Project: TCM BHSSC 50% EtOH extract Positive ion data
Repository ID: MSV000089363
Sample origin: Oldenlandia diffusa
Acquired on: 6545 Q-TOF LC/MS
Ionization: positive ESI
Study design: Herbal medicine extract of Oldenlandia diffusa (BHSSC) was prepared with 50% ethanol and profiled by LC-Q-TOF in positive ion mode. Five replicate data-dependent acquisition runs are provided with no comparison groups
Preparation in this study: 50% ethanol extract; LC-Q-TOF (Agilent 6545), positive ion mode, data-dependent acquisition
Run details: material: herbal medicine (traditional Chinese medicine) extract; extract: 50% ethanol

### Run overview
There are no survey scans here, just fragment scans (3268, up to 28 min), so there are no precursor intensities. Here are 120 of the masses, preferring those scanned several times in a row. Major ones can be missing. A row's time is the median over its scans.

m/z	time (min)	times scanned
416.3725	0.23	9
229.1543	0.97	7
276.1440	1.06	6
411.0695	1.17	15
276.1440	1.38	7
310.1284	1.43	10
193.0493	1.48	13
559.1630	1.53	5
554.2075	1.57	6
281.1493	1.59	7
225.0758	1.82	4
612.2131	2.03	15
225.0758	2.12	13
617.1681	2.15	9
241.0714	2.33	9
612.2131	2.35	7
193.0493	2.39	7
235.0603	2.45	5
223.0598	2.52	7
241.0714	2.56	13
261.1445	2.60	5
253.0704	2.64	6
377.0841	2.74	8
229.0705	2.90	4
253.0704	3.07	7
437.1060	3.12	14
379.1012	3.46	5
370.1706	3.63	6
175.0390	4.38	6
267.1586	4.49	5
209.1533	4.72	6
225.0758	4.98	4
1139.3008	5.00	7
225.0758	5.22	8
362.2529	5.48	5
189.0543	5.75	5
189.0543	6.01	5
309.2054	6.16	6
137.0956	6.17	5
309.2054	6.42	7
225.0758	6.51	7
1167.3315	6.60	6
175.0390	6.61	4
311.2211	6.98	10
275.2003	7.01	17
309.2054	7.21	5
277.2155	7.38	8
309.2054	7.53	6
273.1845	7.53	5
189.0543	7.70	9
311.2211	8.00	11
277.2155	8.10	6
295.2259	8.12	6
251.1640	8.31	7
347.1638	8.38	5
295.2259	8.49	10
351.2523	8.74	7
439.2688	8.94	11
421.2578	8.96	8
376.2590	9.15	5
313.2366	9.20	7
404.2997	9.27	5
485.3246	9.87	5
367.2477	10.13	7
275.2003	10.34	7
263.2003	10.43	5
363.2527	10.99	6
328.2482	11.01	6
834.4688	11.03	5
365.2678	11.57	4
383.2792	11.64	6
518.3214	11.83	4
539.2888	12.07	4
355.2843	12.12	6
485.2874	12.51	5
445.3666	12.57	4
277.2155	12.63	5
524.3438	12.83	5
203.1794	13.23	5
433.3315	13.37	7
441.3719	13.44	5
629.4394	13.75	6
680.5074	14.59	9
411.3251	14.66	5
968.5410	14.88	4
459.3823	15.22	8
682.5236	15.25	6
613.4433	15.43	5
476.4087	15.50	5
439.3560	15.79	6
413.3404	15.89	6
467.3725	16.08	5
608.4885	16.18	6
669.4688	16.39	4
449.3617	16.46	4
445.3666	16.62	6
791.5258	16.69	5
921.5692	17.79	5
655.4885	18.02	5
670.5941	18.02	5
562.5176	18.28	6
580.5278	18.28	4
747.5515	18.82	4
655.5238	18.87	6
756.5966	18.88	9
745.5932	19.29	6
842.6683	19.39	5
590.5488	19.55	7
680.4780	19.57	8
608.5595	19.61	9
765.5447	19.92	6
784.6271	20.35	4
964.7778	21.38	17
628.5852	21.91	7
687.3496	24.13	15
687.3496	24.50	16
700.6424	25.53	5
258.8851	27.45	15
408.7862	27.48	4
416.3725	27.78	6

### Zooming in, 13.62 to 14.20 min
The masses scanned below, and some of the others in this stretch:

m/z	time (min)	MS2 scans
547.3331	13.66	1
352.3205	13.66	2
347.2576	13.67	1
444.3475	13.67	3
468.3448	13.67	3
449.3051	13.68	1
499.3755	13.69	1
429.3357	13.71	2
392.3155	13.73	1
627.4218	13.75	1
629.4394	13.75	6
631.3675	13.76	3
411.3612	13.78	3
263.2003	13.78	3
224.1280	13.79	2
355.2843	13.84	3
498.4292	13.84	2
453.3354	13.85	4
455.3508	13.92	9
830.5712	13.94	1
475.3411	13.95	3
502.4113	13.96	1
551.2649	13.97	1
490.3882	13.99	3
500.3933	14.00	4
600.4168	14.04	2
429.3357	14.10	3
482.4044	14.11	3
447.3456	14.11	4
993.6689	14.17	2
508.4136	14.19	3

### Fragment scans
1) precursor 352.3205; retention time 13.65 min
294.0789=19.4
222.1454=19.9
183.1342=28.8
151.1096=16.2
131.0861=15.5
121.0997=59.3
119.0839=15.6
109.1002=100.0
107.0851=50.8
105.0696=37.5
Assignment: Composition C22H42NO2+; not identified further. (p = 0.91).
Fragment ions:
  105.0696 = C8H9+
  107.0851 = C8H11+
  109.1002 = C8H13+

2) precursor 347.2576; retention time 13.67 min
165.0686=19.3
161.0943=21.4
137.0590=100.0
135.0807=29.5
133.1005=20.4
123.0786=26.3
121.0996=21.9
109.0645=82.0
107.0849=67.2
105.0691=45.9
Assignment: Composition C22H35O3+; not identified further. (p = 0.97).
Fragment ions:
  105.0691 = C8H9+
  107.0849 = C8H11+
  109.0645 = C7H9O+
  135.0807 = C9H11O+
  137.0590 = C8H9O2+
  161.0943 = C11H13O+
  165.0686 = C13H9+
Possible structures for C22H34O3 [M+H]+ (probability):
  0.13 CC(CO)C1CCC2C3CCC4=CC(=O)CCC4(C)C3(O)CCC12C
  0.08 CC(CO)C1CCC2C3C(O)CC4=CC(=O)CCC4(C)C3CCC12C
  0.06 CCC(O)C1CCC2C3CCC4=CC(=O)CCC4(C)C3(O)CCC12C
  0.73 none of these

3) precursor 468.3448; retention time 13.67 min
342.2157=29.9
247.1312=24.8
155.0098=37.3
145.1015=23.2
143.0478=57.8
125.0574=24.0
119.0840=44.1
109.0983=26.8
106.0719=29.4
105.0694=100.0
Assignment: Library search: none. Formula: undetermined. Fragments with one fitting formula: 105.0694 C8H9+.

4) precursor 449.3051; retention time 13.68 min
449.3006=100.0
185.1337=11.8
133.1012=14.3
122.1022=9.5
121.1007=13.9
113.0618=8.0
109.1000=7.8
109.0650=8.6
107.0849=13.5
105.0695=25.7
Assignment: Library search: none. Formula: undetermined. Fragments with one fitting formula: 107.0849 C8H11+, 105.0695 C8H9+.

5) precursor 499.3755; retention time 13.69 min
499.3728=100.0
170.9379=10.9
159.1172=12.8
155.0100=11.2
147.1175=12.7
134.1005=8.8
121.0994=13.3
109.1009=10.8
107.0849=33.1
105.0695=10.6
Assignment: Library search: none. Formula: undetermined. Fragments with one fitting formula: 109.1009 C8H13+, 107.0849 C8H11+, 105.0695 C8H9+.

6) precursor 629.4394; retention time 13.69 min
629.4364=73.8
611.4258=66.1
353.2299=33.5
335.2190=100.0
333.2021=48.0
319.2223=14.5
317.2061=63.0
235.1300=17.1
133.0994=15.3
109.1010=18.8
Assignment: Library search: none. Candidate ion formulas, none certain: C36H62NaO7+, score 0.27. Losses from the precursor: H2O to 611.4258. Fragments with one fitting formula: 109.1010 C8H13+.

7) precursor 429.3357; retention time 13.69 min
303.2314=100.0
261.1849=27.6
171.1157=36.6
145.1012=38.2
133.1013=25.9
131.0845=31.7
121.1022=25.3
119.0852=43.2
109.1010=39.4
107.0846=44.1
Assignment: Tentative composition C28H45O3+. (p = 0.87).
Fragment ions:
  107.0846 = C8H11+
  109.1010 = C8H13+
  119.0852 = C9H11+
  131.0845 = C10H11+
  145.1012 = C11H13+
  171.1157 = C13H15+
  303.2314 = C20H31O2+

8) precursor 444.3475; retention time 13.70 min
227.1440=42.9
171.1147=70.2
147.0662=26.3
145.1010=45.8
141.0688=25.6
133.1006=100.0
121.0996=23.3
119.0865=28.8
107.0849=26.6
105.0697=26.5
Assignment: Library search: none. Formula: undetermined. Fragments with one fitting formula: 147.0662 C7H7N4+, 145.1010 C11H13+, 141.0688 C11H9+, 107.0849 C8H11+, 105.0697 C8H9+.

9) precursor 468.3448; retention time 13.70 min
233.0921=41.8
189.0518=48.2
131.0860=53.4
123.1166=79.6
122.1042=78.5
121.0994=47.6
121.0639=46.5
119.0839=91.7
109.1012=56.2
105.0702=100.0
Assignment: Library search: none. Formula: undetermined. Fragments with one fitting formula: 123.1166 C9H15+, 121.0639 C8H9O+, 109.1012 C8H13+.

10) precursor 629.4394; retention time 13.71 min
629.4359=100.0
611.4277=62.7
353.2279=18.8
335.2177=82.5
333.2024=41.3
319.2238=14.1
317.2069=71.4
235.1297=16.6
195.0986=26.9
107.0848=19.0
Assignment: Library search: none. Formula: undetermined. Losses from the precursor: H2O to 611.4277. Fragments with one fitting formula: 107.0848 C8H11+.

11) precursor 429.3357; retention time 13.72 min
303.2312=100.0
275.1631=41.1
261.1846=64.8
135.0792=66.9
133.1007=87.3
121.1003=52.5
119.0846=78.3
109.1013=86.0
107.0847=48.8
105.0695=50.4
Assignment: Tentative composition C28H45O3+. (p = 0.89).
Fragment ions:
  105.0695 = C8H9+
  107.0847 = C8H11+
  109.1013 = C8H13+
  119.0846 = C9H11+
  135.0792 = C9H11O+
  261.1846 = C17H25O2+
  275.1631 = C17H23O3+
  303.2312 = C20H31O2+

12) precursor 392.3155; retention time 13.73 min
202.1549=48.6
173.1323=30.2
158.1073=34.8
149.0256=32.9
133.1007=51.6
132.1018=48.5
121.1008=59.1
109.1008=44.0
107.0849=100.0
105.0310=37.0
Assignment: Tentative composition C24H42NO3+. (p = 0.81).
Fragment ions:
  107.0849 = C8H11+
  109.1008 = C8H13+
  132.1018 = C6H14NO2+
  158.1073 = C12H14+•
  173.1323 = C13H17+

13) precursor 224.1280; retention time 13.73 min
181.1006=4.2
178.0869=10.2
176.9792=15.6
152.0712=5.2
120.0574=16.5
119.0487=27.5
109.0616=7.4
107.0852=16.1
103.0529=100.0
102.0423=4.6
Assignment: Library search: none. Formula: undetermined. Losses from the precursor: C2H6O to 178.0869. Fragments with one fitting formula: 107.0852 C8H11+.

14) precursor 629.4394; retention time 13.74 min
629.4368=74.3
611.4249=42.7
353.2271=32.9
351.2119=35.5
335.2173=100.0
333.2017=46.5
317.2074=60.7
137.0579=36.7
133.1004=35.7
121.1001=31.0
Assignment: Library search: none. Formula: undetermined.

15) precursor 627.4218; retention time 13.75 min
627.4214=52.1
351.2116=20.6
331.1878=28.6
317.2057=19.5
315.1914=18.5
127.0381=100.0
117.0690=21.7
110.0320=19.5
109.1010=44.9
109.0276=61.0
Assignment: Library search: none. Formula: undetermined. Fragments with one fitting formula: 127.0381 C6H7O3+, 117.0690 C9H9+, 109.1010 C8H13+, 109.0276 C6H5O2+.

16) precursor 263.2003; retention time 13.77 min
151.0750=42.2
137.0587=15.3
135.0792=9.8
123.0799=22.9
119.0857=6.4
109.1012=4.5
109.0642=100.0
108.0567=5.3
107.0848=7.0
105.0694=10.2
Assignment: Composition C17H27O2+; not identified further. (p = 1.00).
Fragment ions:
  105.0694 = C8H9+
  107.0848 = C8H11+
  109.0642 = C7H9O+
  109.1012 = C8H13+
  119.0857 = C9H11+
  123.0799 = C8H11O+
  135.0792 = C9H11O+
  137.0587 = C8H9O2+
  151.0750 = C9H11O2+

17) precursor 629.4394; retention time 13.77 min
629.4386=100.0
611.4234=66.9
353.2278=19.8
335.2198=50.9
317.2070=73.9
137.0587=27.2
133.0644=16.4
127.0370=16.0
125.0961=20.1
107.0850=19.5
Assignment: Tentative composition C38H61O7+.

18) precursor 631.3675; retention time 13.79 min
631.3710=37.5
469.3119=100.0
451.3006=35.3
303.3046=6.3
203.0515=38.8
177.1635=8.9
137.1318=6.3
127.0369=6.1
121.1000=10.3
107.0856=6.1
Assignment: Tentative composition C32H55O12+. (p = 0.57).
Fragment ions:
  107.0856 = C8H11+
  137.1318 = C10H17+
  177.1635 = C13H21+
  469.3119 = C26H45O7+
  631.3710 = C32H55O12+ (precursor)

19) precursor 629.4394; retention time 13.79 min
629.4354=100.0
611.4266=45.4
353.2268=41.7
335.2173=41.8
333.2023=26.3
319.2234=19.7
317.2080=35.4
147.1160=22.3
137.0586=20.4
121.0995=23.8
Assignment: Tentative composition C38H61O7+.

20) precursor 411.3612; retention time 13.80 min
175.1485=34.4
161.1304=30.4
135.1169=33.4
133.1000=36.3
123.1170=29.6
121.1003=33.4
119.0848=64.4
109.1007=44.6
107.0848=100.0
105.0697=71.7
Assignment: Tentative composition C29H47O+. (p = 0.84).
Fragment ions:
  105.0697 = C8H9+
  107.0848 = C8H11+
  109.1007 = C8H13+
  119.0848 = C9H11+
  123.1170 = C9H15+
  135.1169 = C10H15+

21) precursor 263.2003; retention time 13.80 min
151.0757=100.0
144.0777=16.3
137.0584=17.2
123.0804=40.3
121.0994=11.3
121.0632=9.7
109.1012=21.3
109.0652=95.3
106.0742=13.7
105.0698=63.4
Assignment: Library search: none. Formula: undetermined. Fragments with one fitting formula: 123.0804 C8H11O+, 109.1012 C8H13+, 105.0698 C8H9+.

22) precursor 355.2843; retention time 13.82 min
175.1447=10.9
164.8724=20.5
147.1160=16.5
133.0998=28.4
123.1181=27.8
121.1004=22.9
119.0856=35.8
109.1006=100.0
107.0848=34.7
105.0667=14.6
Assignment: Tentative composition C21H39O4+. (p = 0.71).
Fragment ions:
  107.0848 = C8H11+
  109.1006 = C8H13+
  119.0856 = C9H11+
  147.1160 = C11H15+

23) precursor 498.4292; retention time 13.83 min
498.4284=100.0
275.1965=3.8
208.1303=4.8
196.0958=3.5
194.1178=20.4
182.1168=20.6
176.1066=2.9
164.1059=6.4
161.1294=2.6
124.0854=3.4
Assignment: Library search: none. Formula: undetermined. Fragments with one fitting formula: 164.1059 C10H14NO+.

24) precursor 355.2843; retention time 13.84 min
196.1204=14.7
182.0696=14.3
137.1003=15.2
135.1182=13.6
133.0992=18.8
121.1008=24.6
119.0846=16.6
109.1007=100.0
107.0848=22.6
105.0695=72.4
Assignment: Tentative composition C21H39O4+. (p = 0.66).
Fragment ions:
  105.0695 = C8H9+
  107.0848 = C8H11+
  109.1007 = C8H13+
  119.0846 = C9H11+

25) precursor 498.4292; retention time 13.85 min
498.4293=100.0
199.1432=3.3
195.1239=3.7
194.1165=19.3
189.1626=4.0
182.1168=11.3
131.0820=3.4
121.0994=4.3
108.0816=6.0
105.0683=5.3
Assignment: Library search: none. Formula: undetermined.

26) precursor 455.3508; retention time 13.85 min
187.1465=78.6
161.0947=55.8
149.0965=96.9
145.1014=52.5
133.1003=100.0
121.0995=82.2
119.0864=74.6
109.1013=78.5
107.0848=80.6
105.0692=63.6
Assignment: Likely formula C30H46O3 ([M+H]+, ion C30H47O3+).

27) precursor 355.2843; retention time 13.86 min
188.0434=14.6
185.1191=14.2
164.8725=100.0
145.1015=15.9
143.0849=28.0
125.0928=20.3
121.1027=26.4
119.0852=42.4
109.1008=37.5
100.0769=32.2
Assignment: Tentative composition C21H39O4+. This scan alone may not settle the call. Much of the strong signal is not assigned to this ion.

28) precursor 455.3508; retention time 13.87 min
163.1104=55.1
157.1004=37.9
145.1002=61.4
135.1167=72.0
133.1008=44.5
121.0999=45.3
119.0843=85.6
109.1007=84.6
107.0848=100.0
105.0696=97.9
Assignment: Likely formula C30H46O3 ([M+H]+, ion C30H47O3+). (p = 0.83).
Fragment ions:
  105.0696 = C8H9+
  107.0848 = C8H11+
  109.1007 = C8H13+
  119.0843 = C9H11+
  135.1167 = C10H15+
  145.1002 = C11H13+
  157.1004 = C12H13+
  163.1104 = C11H15O+

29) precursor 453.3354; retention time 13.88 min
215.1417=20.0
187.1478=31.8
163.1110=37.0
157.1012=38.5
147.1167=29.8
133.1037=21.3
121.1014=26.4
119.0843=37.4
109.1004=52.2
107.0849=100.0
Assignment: Composition C30H45O3+; not identified further. (p = 0.98).
Fragment ions:
  107.0849 = C8H11+
  109.1004 = C8H13+
  119.0843 = C9H11+
  147.1167 = C11H15+
  157.1012 = C12H13+
  163.1110 = C11H15O+
  187.1478 = C14H19+
  215.1417 = C15H19O+

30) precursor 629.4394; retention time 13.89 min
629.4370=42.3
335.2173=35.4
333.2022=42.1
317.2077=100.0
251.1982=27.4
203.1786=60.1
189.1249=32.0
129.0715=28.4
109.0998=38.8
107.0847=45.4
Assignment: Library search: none. Formula: undetermined. Fragments with one fitting formula: 107.0847 C8H11+.

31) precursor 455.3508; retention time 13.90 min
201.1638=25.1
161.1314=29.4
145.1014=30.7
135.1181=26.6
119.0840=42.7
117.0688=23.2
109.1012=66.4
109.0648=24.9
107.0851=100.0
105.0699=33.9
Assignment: Likely formula C30H46O3 ([M+H]+, ion C30H47O3+). (p = 0.83).
Fragment ions:
  105.0699 = C8H9+
  107.0851 = C8H11+
  109.0648 = C7H9O+
  109.1012 = C8H13+
  117.0688 = C9H9+
  119.0840 = C9H11+
  145.1014 = C11H13+
  161.1314 = C12H17+

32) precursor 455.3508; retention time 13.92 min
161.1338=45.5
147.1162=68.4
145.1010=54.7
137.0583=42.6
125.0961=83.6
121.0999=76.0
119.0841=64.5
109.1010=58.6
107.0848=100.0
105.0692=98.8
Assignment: Likely formula C30H46O3 ([M+H]+, ion C30H47O3+). (p = 0.88).
Fragment ions:
  105.0692 = C8H9+
  107.0848 = C8H11+
  109.1010 = C8H13+
  119.0841 = C9H11+
  125.0961 = C8H13O+
  137.0583 = C8H9O2+
  145.1010 = C11H13+
  147.1162 = C11H15+

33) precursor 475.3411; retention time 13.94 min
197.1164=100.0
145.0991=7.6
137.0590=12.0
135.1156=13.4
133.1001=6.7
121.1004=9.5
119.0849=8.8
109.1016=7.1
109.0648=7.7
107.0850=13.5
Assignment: Tentative composition C29H47O5+. (p = 0.51).
Fragment ions:
  107.0850 = C8H11+
  109.0648 = C7H9O+
  109.1016 = C8H13+
  119.0849 = C9H11+
  135.1156 = C10H15+
  137.0590 = C8H9O2+
  197.1164 = C11H17O3+

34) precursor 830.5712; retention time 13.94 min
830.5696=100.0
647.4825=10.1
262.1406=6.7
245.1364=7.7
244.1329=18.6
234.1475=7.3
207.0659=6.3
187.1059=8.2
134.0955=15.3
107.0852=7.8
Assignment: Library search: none. Formula: undetermined. Fragments with one fitting formula: 134.0955 C9H12N+, 107.0852 C8H11+.

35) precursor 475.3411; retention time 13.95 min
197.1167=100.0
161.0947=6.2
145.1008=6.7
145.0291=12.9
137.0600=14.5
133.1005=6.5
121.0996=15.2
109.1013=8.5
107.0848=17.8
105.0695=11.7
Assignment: Tentative composition C29H47O5+. (p = 0.51).
Fragment ions:
  105.0695 = C8H9+
  107.0848 = C8H11+
  109.1013 = C8H13+
  137.0600 = C8H9O2+
  145.1008 = C11H13+
  161.0947 = C11H13O+
  197.1167 = C11H17O3+

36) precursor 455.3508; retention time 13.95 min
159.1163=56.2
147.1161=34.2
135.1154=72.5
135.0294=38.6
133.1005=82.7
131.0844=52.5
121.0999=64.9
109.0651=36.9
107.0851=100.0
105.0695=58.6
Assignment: Likely formula C30H46O3 ([M+H]+, ion C30H47O3+). (p = 0.84).
Fragment ions:
  105.0695 = C8H9+
  107.0851 = C8H11+
  109.0651 = C7H9O+
  131.0844 = C10H11+
  135.1154 = C10H15+
  147.1161 = C11H15+
  159.1163 = C12H15+

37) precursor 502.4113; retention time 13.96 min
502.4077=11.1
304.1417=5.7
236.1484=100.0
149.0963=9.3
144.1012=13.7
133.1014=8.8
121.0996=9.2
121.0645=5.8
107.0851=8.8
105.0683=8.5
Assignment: Lipid: LDGTS 18:0 (C28H55NO6, [M+H]+). The spectrum gives chain length, not branching or attachment site.
Fragment ions:
  107.0851 = C8H11+
  121.0645 = C8H9O+
  144.1012 = C7H14NO2+
  149.0963 = C10H13O+
  236.1484 = C10H22NO5+
  502.4077 = C28H56NO6+ (precursor)

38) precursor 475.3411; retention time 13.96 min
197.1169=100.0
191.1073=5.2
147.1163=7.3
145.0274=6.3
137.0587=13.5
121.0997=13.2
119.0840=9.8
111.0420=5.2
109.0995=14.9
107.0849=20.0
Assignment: Tentative composition C29H47O5+. (p = 0.51).
Fragment ions:
  107.0849 = C8H11+
  119.0840 = C9H11+
  137.0587 = C8H9O2+
  145.0274 = C9H5O2+
  147.1163 = C11H15+
  197.1169 = C11H17O3+

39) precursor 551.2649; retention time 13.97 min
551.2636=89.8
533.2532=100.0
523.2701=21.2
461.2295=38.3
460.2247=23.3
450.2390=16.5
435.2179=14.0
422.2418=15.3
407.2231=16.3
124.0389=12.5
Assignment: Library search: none. Formula: undetermined. Losses from the precursor: H2O to 533.2532, CO to 523.2701. Fragments with one fitting formula: 124.0389 C6H6NO2+.

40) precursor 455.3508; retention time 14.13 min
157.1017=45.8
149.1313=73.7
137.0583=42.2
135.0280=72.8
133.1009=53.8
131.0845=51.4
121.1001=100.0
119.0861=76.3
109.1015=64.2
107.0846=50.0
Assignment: Composition C30H47O3+; not identified further. (p = 1.00).
Fragment ions:
  107.0846 = C8H11+
  109.1015 = C8H13+
  131.0845 = C10H11+
  137.0583 = C8H9O2+
  149.1313 = C11H17+

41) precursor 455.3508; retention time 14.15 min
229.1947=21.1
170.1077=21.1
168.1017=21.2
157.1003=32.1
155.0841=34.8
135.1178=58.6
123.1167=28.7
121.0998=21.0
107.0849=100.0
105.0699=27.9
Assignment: Composition C30H47O3+; not identified further. (p = 0.98).
Fragment ions:
  105.0699 = C8H9+
  107.0849 = C8H11+
  123.1167 = C9H15+
  155.0841 = C12H11+
  157.1003 = C12H13+
  170.1077 = C13H14+•
  229.1947 = C17H25+

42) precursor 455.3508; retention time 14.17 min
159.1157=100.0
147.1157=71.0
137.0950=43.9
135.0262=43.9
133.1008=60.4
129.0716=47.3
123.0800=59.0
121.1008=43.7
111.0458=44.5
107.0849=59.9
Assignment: Likely formula C30H46O3 ([M+H]+, ion C30H47O3+). (p = 0.74).
Fragment ions:
  107.0849 = C8H11+
  123.0800 = C8H11O+
  137.0950 = C9H13O+
  147.1157 = C11H15+
  159.1157 = C12H15+

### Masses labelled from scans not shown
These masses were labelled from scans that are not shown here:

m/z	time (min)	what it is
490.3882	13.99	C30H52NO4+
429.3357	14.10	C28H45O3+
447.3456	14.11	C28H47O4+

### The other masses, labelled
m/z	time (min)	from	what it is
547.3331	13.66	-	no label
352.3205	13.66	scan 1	C22H42NO2+
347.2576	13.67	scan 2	C22H35O3+
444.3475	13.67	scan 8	no label
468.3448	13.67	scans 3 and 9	no label
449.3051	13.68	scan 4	no label
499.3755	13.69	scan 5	no label
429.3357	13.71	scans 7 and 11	tentatively C28H45O3+
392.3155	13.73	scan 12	tentatively C24H42NO3+
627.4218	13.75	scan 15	no label
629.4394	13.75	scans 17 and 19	tentatively C38H61O7+
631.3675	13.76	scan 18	tentatively C32H55O12+
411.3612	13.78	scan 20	tentatively C29H47O+
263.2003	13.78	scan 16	C17H27O2+
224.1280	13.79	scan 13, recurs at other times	no label (perhaps background, or a peak's tail)
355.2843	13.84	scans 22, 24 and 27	tentatively C21H39O4+
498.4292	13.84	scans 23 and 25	no label
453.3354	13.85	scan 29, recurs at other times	C30H45O3+ (perhaps background, or a peak's tail)
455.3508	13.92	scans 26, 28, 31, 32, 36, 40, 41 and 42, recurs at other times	probably C30H46O3 [M+H]+ (perhaps background, or a peak's tail)
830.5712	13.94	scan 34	no label
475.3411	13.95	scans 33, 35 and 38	tentatively C29H47O5+
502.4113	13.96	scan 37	LDGTS 18:0, C28H55NO6 [M+H]+
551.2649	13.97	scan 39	no label
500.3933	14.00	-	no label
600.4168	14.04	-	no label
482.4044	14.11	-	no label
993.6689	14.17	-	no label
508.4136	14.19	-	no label